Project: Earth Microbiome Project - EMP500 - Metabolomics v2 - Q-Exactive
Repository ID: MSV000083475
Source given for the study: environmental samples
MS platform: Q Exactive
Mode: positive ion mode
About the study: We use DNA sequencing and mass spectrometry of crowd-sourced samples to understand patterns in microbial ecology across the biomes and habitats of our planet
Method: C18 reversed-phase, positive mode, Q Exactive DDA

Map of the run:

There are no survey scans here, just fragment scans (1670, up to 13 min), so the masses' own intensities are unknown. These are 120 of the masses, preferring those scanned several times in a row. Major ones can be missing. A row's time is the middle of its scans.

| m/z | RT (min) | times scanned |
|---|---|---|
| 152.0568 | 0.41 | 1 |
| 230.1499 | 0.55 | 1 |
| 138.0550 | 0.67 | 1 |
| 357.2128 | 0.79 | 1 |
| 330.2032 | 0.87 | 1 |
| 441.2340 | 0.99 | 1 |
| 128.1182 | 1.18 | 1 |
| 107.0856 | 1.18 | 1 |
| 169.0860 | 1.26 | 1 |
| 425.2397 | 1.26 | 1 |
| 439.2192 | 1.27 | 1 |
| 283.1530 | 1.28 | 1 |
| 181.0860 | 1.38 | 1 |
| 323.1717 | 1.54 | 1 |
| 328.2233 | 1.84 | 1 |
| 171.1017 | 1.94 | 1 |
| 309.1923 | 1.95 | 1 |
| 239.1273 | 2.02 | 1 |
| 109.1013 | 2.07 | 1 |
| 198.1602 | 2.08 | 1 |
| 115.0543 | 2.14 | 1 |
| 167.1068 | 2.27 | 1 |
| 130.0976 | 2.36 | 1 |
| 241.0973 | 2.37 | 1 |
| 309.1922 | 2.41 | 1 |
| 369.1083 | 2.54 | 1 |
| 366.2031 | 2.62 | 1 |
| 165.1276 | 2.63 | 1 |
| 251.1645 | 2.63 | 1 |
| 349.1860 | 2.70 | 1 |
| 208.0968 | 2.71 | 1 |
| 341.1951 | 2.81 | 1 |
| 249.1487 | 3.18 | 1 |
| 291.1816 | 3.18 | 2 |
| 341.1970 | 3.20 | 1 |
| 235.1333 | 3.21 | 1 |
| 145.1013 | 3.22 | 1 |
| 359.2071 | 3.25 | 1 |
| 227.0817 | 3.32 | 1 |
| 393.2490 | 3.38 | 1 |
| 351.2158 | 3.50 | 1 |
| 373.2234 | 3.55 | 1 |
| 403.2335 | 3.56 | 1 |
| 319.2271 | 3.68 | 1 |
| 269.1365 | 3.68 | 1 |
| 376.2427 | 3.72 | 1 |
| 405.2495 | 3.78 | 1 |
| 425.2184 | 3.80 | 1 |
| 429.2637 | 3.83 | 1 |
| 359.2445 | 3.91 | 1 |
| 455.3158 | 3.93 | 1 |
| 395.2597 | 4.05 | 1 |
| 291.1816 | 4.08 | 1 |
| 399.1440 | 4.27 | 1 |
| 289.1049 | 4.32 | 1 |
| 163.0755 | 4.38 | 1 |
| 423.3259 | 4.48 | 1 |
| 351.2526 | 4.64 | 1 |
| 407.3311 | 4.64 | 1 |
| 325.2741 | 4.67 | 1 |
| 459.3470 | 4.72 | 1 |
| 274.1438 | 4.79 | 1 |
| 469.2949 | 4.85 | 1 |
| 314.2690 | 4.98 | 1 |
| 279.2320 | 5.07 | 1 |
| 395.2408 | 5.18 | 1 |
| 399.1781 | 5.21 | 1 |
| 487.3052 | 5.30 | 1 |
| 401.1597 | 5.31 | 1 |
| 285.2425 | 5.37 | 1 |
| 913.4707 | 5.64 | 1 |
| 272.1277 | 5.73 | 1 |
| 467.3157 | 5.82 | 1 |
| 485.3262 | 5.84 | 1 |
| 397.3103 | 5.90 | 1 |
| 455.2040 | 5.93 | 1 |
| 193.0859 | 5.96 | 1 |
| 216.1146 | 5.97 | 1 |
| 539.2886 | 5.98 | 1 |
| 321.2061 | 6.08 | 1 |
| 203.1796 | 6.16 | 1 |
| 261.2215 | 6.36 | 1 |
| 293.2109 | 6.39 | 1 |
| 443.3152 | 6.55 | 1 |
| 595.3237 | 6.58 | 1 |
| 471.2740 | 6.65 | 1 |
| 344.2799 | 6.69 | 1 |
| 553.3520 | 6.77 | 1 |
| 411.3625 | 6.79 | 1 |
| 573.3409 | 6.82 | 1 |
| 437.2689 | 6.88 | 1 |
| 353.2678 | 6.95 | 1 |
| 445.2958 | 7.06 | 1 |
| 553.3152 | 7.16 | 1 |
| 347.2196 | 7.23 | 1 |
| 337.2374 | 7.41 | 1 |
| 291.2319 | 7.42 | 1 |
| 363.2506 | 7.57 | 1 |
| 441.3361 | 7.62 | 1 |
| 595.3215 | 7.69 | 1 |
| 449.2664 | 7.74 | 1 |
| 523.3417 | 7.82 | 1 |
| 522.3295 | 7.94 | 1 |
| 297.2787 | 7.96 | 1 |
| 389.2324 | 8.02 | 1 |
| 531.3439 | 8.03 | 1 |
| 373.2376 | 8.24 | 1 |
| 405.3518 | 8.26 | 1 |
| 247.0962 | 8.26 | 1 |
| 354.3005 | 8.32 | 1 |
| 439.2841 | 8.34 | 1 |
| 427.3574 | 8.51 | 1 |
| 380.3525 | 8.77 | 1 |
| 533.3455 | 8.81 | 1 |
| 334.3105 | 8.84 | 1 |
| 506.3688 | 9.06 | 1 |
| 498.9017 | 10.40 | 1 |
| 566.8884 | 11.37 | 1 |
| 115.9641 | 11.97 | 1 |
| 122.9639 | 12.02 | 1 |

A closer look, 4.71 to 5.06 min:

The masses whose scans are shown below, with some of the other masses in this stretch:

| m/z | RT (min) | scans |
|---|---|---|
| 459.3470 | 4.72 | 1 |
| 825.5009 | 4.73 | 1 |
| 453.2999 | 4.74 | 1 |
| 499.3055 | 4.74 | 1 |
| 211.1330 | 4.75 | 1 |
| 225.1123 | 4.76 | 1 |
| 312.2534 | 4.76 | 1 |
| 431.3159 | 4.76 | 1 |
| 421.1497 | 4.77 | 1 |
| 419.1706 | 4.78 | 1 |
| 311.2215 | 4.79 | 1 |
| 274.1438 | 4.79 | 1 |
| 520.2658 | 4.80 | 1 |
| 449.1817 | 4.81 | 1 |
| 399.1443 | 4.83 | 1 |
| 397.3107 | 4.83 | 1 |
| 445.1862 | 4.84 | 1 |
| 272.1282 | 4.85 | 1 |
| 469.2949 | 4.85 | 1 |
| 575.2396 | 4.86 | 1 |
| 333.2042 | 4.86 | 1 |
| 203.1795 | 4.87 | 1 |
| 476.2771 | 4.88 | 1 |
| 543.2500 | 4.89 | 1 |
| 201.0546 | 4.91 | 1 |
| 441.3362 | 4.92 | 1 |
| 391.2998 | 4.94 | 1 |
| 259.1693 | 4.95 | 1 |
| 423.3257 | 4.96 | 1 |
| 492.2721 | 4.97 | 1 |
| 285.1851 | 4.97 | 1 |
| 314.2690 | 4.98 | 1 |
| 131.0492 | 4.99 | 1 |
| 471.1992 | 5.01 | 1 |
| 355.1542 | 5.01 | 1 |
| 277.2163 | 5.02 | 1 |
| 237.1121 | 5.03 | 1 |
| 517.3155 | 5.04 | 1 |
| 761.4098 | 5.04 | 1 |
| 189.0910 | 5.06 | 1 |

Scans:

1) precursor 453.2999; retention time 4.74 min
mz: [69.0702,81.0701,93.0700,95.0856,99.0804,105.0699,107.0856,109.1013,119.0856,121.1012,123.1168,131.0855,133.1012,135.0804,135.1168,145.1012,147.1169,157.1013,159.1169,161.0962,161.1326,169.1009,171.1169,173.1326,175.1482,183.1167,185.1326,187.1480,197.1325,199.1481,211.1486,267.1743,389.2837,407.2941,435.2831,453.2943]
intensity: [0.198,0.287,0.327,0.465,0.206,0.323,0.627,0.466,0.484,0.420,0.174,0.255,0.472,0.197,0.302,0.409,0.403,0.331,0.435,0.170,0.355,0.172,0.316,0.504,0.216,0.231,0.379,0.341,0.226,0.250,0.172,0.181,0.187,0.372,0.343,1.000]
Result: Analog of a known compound (CC1(C(=O)O)CCC2(C)CCC3(C)C(=C2C1)CC(=O)C1C2(C)CCC(=O)C(C)(C)C2CCC13C); mass difference -16.0313, -CH4. That gives C29H40O4 ([M+H]+). The scaffold is a hypothesis.
Annotated peaks: 69.0702 C5H9+; 81.0701 C6H9+; 93.0700 C7H9+; 95.0856 C7H11+; 105.0699 C8H9+; 107.0856 C8H11+; 109.1013 C8H13+; 119.0856 C9H11+; 131.0855 C10H11+; 135.0804 C9H11O+; 145.1012 C11H13+; 157.1013 C12H13+; 159.1169 C12H15+; 161.0962 C11H13O+; 161.1326 C12H17+; 171.1169 C13H15+; 173.1326 C13H17+; 175.1482 C13H19+; 183.1167 C14H15+; 187.1480 C14H19+; 197.1325 C15H17+; 199.1481 C15H19+; 407.2941 C28H39O2+ (loss of CH2O2)

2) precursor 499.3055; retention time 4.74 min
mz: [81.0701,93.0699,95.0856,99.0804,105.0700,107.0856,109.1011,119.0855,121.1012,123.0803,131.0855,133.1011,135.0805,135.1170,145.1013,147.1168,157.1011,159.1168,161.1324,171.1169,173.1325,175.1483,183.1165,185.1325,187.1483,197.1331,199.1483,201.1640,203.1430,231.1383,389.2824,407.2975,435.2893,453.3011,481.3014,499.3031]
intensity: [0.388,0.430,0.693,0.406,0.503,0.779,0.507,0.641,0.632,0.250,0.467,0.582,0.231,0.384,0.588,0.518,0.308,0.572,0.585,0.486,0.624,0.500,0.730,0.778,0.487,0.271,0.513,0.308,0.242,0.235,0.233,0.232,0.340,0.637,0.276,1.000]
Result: The ion is C30H43O6+. Estimated probability 1.00.
Annotated peaks: 81.0701 C6H9+; 93.0699 C7H9+; 95.0856 C7H11+; 99.0804 C6H11O+; 105.0700 C8H9+; 107.0856 C8H11+; 109.1011 C8H13+; 119.0855 C9H11+; 123.0803 C8H11O+; 131.0855 C10H11+; 135.0805 C9H11O+; 145.1013 C11H13+; 157.1011 C12H13+; 159.1168 C12H15+; 161.1324 C12H17+; 171.1169 C13H15+; 173.1325 C13H17+; 175.1483 C13H19+; 183.1165 C14H15+; 185.1325 C14H17+; 187.1483 C14H19+; 197.1331 C15H17+; 199.1483 C15H19+; 201.1640 C15H21+; 203.1430 C14H19O+; 231.1383 C15H19O2+; 435.2893 C29H39O3+ (loss of CH2O2 + H2O); 453.3011 C29H41O4+ (loss of CH2O2); 499.3031 C30H43O6+ (precursor)

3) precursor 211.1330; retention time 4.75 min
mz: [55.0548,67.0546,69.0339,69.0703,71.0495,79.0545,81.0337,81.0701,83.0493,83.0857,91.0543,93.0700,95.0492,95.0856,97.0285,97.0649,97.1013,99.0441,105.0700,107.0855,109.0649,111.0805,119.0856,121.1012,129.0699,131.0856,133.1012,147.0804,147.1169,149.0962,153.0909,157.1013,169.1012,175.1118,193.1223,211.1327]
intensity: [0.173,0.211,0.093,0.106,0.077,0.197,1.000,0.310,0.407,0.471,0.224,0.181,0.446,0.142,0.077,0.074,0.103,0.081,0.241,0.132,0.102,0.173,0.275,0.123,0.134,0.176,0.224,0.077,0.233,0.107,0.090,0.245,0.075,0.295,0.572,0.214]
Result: The ion is C12H19O3+. Estimated probability 1.00.
Annotated peaks: 55.0548 C4H7+; 67.0546 C5H7+; 69.0339 C4H5O+; 69.0703 C5H9+; 71.0495 C4H7O+; 79.0545 C6H7+; 81.0337 C5H5O+; 81.0701 C6H9+; 83.0493 C5H7O+; 83.0857 C6H11+; 91.0543 C7H7+; 93.0700 C7H9+; 95.0492 C6H7O+; 95.0856 C7H11+; 97.0285 C5H5O2+; 97.0649 C6H9O+; 97.1013 C7H13+; 99.0441 C5H7O2+; 105.0700 C8H9+; 107.0855 C8H11+; 109.0649 C7H9O+; 111.0805 C7H11O+; 119.0856 C9H11+ (loss of C3H8O3); 129.0699 C10H9+; 131.0856 C10H11+; 147.0804 C10H11O+; 149.0962 C10H13O+ (loss of C2H6O2); 153.0909 C9H13O2+ (loss of C3H6O); 157.1013 C12H13+ (loss of 3 H2O); 175.1118 C12H15O+ (loss of 2 H2O); 193.1223 C12H17O2+ (loss of H2O); 211.1327 C12H19O3+ (precursor)

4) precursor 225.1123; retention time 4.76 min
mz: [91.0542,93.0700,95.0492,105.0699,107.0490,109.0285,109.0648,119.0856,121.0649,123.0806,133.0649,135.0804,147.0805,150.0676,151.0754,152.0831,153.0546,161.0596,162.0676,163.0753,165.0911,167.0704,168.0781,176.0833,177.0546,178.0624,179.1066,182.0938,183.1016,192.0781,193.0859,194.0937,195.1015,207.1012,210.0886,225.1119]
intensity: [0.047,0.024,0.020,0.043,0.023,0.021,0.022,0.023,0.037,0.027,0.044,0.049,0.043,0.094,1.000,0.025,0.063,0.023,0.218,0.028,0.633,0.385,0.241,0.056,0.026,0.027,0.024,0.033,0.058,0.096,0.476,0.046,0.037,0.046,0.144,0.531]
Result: The ion is C12H17O4+. Estimated probability 1.00.
Annotated peaks: 91.0542 C7H7+; 105.0699 C8H9+; 133.0649 C9H9O+ (loss of C3H8O3); 135.0804 C9H11O+ (loss of C3H6O3); 147.0805 C10H11O+ (loss of C2H6O3); 151.0754 C9H11O2+ (loss of C3H6O2); 153.0546 C8H9O3+ (loss of C4H8O); 162.0676 C10H10O2+•; 165.0911 C10H13O2+ (loss of C2H4O2); 167.0704 C9H11O3+ (loss of C3H6O); 168.0781 C9H12O3+•; 183.1016 C10H15O3+ (loss of C2H2O); 193.0859 C11H13O3+ (loss of CH4O); 207.1012 C12H15O3+ (loss of H2O); 210.0886 C11H14O4+•; 225.1119 C12H17O4+ (precursor)
Ranked candidates: Acoramone, COc1cc(OC)c(OC)cc1CC(C)=O as [M+H]+ 18%; 1-(2,4,5-trimethoxyphenyl)propane-1,2-diol, COc1cc(OC)c(C(O)C(C)O)cc1OC as [M+H-H2O]+ 4%; 2-methyl-3-(2,4,5-trimethoxyphenyl)oxirane, COc1cc(OC)c(C2OC2C)cc1OC as [M+H]+ 4%; other 74%

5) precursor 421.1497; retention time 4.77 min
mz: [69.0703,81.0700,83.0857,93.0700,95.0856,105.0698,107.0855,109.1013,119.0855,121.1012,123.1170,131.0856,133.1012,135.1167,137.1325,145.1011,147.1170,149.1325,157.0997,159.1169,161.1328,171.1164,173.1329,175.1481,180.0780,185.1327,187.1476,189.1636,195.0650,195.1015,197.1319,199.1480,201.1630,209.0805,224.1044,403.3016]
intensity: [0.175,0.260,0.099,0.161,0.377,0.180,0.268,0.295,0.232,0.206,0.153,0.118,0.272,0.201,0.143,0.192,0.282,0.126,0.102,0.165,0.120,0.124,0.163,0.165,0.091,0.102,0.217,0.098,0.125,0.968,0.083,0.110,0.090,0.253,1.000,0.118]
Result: C21H25O9+; most likely C21H24O9 as [M+H]+. No structure assigned. Estimated probability 0.89.
Annotated peaks: 69.0703 C5H9+; 81.0700 C6H9+; 83.0857 C6H11+; 93.0700 C7H9+; 95.0856 C7H11+; 105.0698 C8H9+; 107.0855 C8H11+; 109.1013 C8H13+; 119.0855 C9H11+; 131.0856 C10H11+; 137.1325 C10H17+; 145.1011 C11H13+; 149.1325 C11H17+; 159.1169 C12H15+; 161.1328 C12H17+; 171.1164 C13H15+; 173.1329 C13H17+; 175.1481 C13H19+; 185.1327 C14H17+; 187.1476 C14H19+; 189.1636 C14H21+; 195.0650 C10H11O4+; 195.1015 C11H15O3+; 197.1319 C15H17+; 199.1480 C15H19+; 201.1630 C15H21+; 209.0805 C11H13O4+; 224.1044 C12H16O4+•
Ranked candidates for C21H24O9 [M+H]+: COc1cc(C(=O)C(C)Oc2c(OC)cc(C(=O)O)cc2OC)cc(OC)c1OC (in silico) 15%; other 85%

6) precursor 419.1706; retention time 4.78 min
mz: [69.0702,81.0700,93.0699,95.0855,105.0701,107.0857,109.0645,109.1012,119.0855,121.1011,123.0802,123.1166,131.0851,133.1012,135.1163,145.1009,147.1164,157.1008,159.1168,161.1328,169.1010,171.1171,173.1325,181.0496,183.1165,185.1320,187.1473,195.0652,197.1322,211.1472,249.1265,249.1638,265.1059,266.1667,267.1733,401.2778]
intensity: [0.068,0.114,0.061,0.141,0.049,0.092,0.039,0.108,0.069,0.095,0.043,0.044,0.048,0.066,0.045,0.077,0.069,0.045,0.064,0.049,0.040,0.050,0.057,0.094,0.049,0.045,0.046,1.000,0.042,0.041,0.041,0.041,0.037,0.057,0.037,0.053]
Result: Best ion formula, uncertain: C22H27O8+. Estimated probability 0.62.
Annotated peaks: 69.0702 C5H9+; 81.0700 C6H9+; 93.0699 C7H9+; 95.0855 C7H11+; 105.0701 C8H9+; 107.0857 C8H11+; 109.1012 C8H13+; 119.0855 C9H11+; 123.0802 C8H11O+; 131.0851 C10H11+; 145.1009 C11H13+; 157.1008 C12H13+; 159.1168 C12H15+; 161.1328 C12H17+; 169.1010 C13H13+; 171.1171 C13H15+; 173.1325 C13H17+; 181.0496 C9H9O4+; 183.1165 C14H15+; 185.1320 C14H17+; 187.1473 C14H19+; 195.0652 C10H11O4+; 197.1322 C15H17+; 249.1265 C18H17O+; 249.1638 C19H21+

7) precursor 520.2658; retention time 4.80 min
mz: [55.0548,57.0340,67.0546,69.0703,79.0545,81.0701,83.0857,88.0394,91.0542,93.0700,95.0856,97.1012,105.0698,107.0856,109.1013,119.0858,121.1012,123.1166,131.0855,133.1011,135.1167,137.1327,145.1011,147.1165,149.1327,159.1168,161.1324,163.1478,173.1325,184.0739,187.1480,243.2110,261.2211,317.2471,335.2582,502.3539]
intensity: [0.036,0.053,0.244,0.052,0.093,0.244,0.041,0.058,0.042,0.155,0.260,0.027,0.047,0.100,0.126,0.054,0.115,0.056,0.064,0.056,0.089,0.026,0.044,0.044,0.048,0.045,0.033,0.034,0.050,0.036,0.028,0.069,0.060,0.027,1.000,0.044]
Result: The ion is C24H43NO9P+. Estimated probability 0.99. Class: Glycerophospholipids.
Annotated peaks: 57.0340 C3H5O+; 67.0546 C5H7+; 69.0703 C5H9+; 79.0545 C6H7+; 81.0701 C6H9+; 83.0857 C6H11+; 88.0394 C3H6NO2+; 91.0542 C7H7+; 93.0700 C7H9+; 95.0856 C7H11+; 105.0698 C8H9+; 107.0856 C8H11+; 109.1013 C8H13+; 119.0858 C9H11+; 131.0855 C10H11+; 145.1011 C11H13+; 149.1327 C11H17+; 159.1168 C12H15+; 173.1325 C13H17+; 243.2110 C18H27+; 261.2211 C18H29O+; 335.2582 C21H35O3+

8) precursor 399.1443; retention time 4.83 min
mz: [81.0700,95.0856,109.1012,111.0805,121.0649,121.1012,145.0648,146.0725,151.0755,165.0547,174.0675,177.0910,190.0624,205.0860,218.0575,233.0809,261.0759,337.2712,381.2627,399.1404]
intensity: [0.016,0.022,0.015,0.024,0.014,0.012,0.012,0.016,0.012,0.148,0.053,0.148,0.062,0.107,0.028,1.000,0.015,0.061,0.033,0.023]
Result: C22H23O7+; most likely C22H22O7 as [M+H]+. No structure assigned. Estimated probability 0.93.
Annotated peaks: 165.0547 C9H9O3+; 177.0910 C11H13O2+; 205.0860 C12H13O3+; 233.0809 C13H13O4+; 399.1404 C22H23O7+ (precursor)

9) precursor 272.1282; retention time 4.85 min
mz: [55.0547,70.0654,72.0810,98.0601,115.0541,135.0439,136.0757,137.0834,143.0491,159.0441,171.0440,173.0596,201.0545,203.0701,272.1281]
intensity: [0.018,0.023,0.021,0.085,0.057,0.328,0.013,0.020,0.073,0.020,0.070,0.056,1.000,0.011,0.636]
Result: Formula C16H17NO3, ion [M+H]+. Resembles Piperyline (O=C(C=CC=Cc1ccc2c(c1)OCO2)N1CCCC1) but not peak for peak; possibly an isomer. Belongs to Organoheterocyclic compounds > Benzodioxoles.
Annotated peaks: 98.0601 C5H8NO+; 115.0541 C9H7+; 135.0439 C8H7O2+; 136.0757 C8H10NO+; 143.0491 C10H7O+; 159.0441 C10H7O2+; 171.0440 C11H7O2+; 173.0596 C11H9O2+ (loss of C5H9NO); 201.0545 C12H9O3+ (loss of C4H9N); 272.1281 C16H18NO3+ (precursor)

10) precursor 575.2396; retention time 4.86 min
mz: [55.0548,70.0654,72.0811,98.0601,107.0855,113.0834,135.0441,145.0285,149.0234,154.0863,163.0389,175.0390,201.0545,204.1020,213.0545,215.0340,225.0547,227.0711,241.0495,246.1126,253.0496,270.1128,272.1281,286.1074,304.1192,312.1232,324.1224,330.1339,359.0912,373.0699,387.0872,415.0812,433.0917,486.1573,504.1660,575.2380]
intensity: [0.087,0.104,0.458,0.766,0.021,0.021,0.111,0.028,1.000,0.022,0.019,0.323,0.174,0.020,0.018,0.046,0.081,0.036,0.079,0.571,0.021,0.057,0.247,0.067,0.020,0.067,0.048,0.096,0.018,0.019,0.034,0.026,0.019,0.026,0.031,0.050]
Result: Best ion formula, uncertain: C32H35N2O8+. Estimated probability 0.52.
Annotated peaks: 55.0548 C4H7+; 70.0654 C4H8N+; 72.0811 C4H10N+; 98.0601 C5H8NO+; 135.0441 C8H7O2+; 149.0234 C8H5O3+; 175.0390 C10H7O3+; 201.0545 C12H9O3+; 215.0340 C12H7O4+; 225.0547 C14H9O3+; 241.0495 C14H9O4+; 246.1126 C14H16NO3+; 270.1128 C16H16NO3+; 272.1281 C16H18NO3+; 286.1074 C16H16NO4+; 312.1232 C18H18NO4+; 324.1224 C19H18NO4+; 330.1339 C18H20NO5+; 575.2380 C32H35N2O8+ (precursor)

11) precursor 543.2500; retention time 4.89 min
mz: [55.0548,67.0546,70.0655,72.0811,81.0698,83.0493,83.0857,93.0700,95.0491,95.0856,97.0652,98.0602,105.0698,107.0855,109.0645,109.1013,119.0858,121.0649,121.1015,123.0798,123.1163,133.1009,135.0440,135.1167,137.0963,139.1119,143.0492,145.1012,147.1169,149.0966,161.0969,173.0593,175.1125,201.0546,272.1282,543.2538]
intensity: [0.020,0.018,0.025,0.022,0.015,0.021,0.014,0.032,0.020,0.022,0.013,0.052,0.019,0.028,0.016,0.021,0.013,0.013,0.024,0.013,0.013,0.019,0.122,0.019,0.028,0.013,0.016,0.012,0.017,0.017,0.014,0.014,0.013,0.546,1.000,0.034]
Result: Elutes with scan 9, and together they fit one molecule, C16H17NO3, as [M+H]+ there and [2M+H]+ here. So this ion is probably C32H35N2O6+.
Annotated peaks: 98.0602 C5H8NO+; 135.0440 C8H7O2+; 201.0546 C12H9O3+; 272.1282 C16H18NO3+; 543.2538 C32H35N2O6+ (precursor)

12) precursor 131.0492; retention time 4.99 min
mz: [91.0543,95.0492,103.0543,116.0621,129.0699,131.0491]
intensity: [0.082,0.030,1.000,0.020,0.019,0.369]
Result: The ion is C9H7O+. Estimated probability 1.00.
Annotated peaks: 103.0543 C8H7+ (loss of CO); 131.0491 C9H7O+ (precursor)

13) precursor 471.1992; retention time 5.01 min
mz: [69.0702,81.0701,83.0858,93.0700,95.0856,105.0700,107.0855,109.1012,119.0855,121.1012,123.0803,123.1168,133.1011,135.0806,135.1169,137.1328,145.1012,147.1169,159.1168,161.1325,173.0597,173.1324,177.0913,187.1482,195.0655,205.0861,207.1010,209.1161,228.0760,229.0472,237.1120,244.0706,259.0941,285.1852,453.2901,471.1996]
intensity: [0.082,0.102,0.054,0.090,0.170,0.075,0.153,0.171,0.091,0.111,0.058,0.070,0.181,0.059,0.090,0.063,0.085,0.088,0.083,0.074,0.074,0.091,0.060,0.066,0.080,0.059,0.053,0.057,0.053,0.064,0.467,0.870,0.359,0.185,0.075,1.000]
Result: C24H32NaO8+; most likely C24H32O8 as [M+Na]+. No structure assigned. Estimated probability 0.94.
Annotated peaks: 69.0702 C5H9+; 81.0701 C6H9+; 83.0858 C6H11+; 93.0700 C7H9+; 95.0856 C7H11+; 105.0700 C8H9+; 107.0855 C8H11+; 109.1012 C8H13+; 119.0855 C9H11+; 123.0803 C8H11O+; 135.0806 C9H11O+; 137.1328 C10H17+; 145.1012 C11H13+; 159.1168 C12H15+; 161.1325 C12H17+; 173.0597 C11H9O2+; 173.1324 C13H17+; 177.0913 C11H13O2+; 187.1482 C14H19+; 195.0655 C10H11O4+; 205.0861 C12H13O3+; 207.1010 C12H15O3+; 229.0472 C11H10NaO4+; 237.1120 C13H17O4+; 244.0706 C12H13NaO4+•; 259.0941 C13H16NaO4+; 285.1852 C19H25O2+; 471.1996 C24H32NaO8+ (precursor)

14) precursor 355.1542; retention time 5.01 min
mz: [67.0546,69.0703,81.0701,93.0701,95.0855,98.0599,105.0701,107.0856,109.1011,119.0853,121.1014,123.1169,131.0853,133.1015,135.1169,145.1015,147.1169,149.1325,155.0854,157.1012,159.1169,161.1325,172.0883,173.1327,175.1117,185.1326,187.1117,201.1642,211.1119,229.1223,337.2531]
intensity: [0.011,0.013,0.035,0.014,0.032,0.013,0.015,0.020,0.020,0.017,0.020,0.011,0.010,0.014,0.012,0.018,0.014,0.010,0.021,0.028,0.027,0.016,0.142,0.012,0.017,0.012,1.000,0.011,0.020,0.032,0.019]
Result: Best ion formula, uncertain: C21H23O5+. Estimated probability 0.80.
Annotated peaks: 172.0883 C12H12O+•; 187.1117 C13H15O+

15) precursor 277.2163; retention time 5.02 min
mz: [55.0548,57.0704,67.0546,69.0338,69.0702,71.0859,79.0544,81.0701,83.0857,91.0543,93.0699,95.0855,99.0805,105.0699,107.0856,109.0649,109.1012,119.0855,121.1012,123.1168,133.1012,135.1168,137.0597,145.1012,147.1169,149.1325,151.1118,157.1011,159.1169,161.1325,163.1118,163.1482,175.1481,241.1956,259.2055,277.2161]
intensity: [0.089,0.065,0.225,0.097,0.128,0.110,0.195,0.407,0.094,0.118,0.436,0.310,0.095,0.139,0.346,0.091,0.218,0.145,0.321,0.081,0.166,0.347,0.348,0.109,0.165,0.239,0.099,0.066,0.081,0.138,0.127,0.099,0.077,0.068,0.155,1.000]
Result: The ion is C18H29O2+. Estimated probability 1.00.
Annotated peaks: 55.0548 C4H7+; 57.0704 C4H9+; 67.0546 C5H7+; 69.0338 C4H5O+; 69.0702 C5H9+; 71.0859 C5H11+; 79.0544 C6H7+; 81.0701 C6H9+; 83.0857 C6H11+; 91.0543 C7H7+; 93.0699 C7H9+; 95.0855 C7H11+; 99.0805 C6H11O+; 105.0699 C8H9+; 107.0856 C8H11+; 109.0649 C7H9O+; 109.1012 C8H13+; 119.0855 C9H11+; 137.0597 C8H9O2+; 145.1012 C11H13+; 149.1325 C11H17+; 151.1118 C10H15O+; 159.1169 C12H15+; 161.1325 C12H17+; 163.1118 C11H15O+; 163.1482 C12H19+; 175.1481 C13H19+; 241.1956 C18H25+ (loss of 2 H2O); 259.2055 C18H27O+ (loss of H2O); 277.2161 C18H29O2+ (precursor)

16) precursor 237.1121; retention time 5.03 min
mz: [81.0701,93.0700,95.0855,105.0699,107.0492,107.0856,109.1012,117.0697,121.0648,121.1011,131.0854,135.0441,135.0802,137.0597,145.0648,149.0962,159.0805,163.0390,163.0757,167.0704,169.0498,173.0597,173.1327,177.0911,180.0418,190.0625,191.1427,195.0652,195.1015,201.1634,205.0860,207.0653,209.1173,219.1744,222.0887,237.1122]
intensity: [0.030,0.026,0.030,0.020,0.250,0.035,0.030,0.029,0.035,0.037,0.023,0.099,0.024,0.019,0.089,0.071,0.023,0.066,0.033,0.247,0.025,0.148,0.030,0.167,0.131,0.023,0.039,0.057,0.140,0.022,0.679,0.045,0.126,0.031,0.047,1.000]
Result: The ion is C13H17O4+. Estimated probability 0.99.
Annotated peaks: 81.0701 C6H9+; 95.0855 C7H11+; 107.0492 C7H7O+; 107.0856 C8H11+; 109.1012 C8H13+; 117.0697 C9H9+; 121.0648 C8H9O+; 135.0441 C8H7O2+; 145.0648 C10H9O+ (loss of C3H8O3); 149.0962 C10H13O+ (loss of C3H4O3); 163.0390 C9H7O3+ (loss of C4H10O); 163.0757 C10H11O2+ (loss of C3H6O2); 167.0704 C9H11O3+ (loss of C4H6O); 173.0597 C11H9O2+; 177.0911 C11H13O2+ (loss of C2H4O2); 180.0418 C9H8O4+•; 195.0652 C10H11O4+ (loss of C3H6); 195.1015 C11H15O3+ (loss of C2H2O); 205.0860 C12H13O3+ (loss of CH4O); 207.0653 C11H11O4+ (loss of C2H6); 209.1173 C12H17O3+ (loss of CO); 237.1122 C13H17O4+ (precursor)

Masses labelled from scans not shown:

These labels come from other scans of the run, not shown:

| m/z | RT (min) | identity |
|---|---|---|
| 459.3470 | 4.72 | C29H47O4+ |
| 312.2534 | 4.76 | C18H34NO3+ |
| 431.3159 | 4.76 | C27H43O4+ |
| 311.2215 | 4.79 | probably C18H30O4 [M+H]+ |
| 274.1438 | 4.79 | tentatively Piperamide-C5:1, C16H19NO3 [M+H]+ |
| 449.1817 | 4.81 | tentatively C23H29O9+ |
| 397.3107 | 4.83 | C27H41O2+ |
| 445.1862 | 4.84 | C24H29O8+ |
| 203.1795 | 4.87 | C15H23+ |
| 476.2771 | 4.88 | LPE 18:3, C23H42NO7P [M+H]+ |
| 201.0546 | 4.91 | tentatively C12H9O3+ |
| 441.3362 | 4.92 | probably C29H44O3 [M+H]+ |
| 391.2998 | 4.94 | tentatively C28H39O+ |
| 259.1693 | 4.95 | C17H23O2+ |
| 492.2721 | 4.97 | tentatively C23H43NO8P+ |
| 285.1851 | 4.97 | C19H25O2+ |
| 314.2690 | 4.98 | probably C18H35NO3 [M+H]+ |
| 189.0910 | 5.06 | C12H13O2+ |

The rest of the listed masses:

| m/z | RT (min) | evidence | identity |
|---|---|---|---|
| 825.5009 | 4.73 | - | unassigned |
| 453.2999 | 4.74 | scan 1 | probably C29H40O4 [M+H]+ |
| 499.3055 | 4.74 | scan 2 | C30H43O6+ |
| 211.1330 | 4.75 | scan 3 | C12H19O3+ |
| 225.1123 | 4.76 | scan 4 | C12H17O4+ |
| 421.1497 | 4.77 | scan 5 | probably C21H24O9 [M+H]+ |
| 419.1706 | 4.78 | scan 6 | tentatively C22H27O8+ |
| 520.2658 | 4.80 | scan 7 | C24H43NO9P+ |
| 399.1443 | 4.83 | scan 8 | probably C22H22O7 [M+H]+ |
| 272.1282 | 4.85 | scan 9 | tentatively Piperyline or an isomer, C16H17NO3 [M+H]+ |
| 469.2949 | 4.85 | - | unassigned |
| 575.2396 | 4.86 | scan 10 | tentatively C32H35N2O8+ |
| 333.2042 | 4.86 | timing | probably [M+Na]+ of the molecule that gives 311.2215 (C18H30O4) |
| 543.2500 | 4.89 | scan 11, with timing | probably [2M+H]+ of the molecule that gives 272.1282 (tentatively Piperyline or an isomer) |
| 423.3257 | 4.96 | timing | probably [M+H-H2O]+ of the molecule that gives 441.3362 (C29H44O3) |
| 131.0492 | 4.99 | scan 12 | C9H7O+ |
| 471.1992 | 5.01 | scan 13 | probably C24H32O8 [M+Na]+ |
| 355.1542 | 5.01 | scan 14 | tentatively C21H23O5+ |
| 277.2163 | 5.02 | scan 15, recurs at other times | C18H29O2+ (perhaps background, or a peak's tail) |
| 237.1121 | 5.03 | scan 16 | C13H17O4+ |
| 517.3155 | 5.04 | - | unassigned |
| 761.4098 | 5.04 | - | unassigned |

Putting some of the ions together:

- At 4.79 min, 2 masses probably come from one molecule, C18H30O4: 311.2215 [M+H]+ and 333.2042 [M+Na]+.
- At 4.85 min, 2 masses probably come from one molecule, tentatively Piperyline or an isomer (C16H17NO3): 272.1282 [M+H]+ and 543.2500 [2M+H]+.
- At 4.92 min, 2 masses probably come from one molecule, C29H44O3: 441.3362 [M+H]+ and 423.3257 [M+H-H2O]+.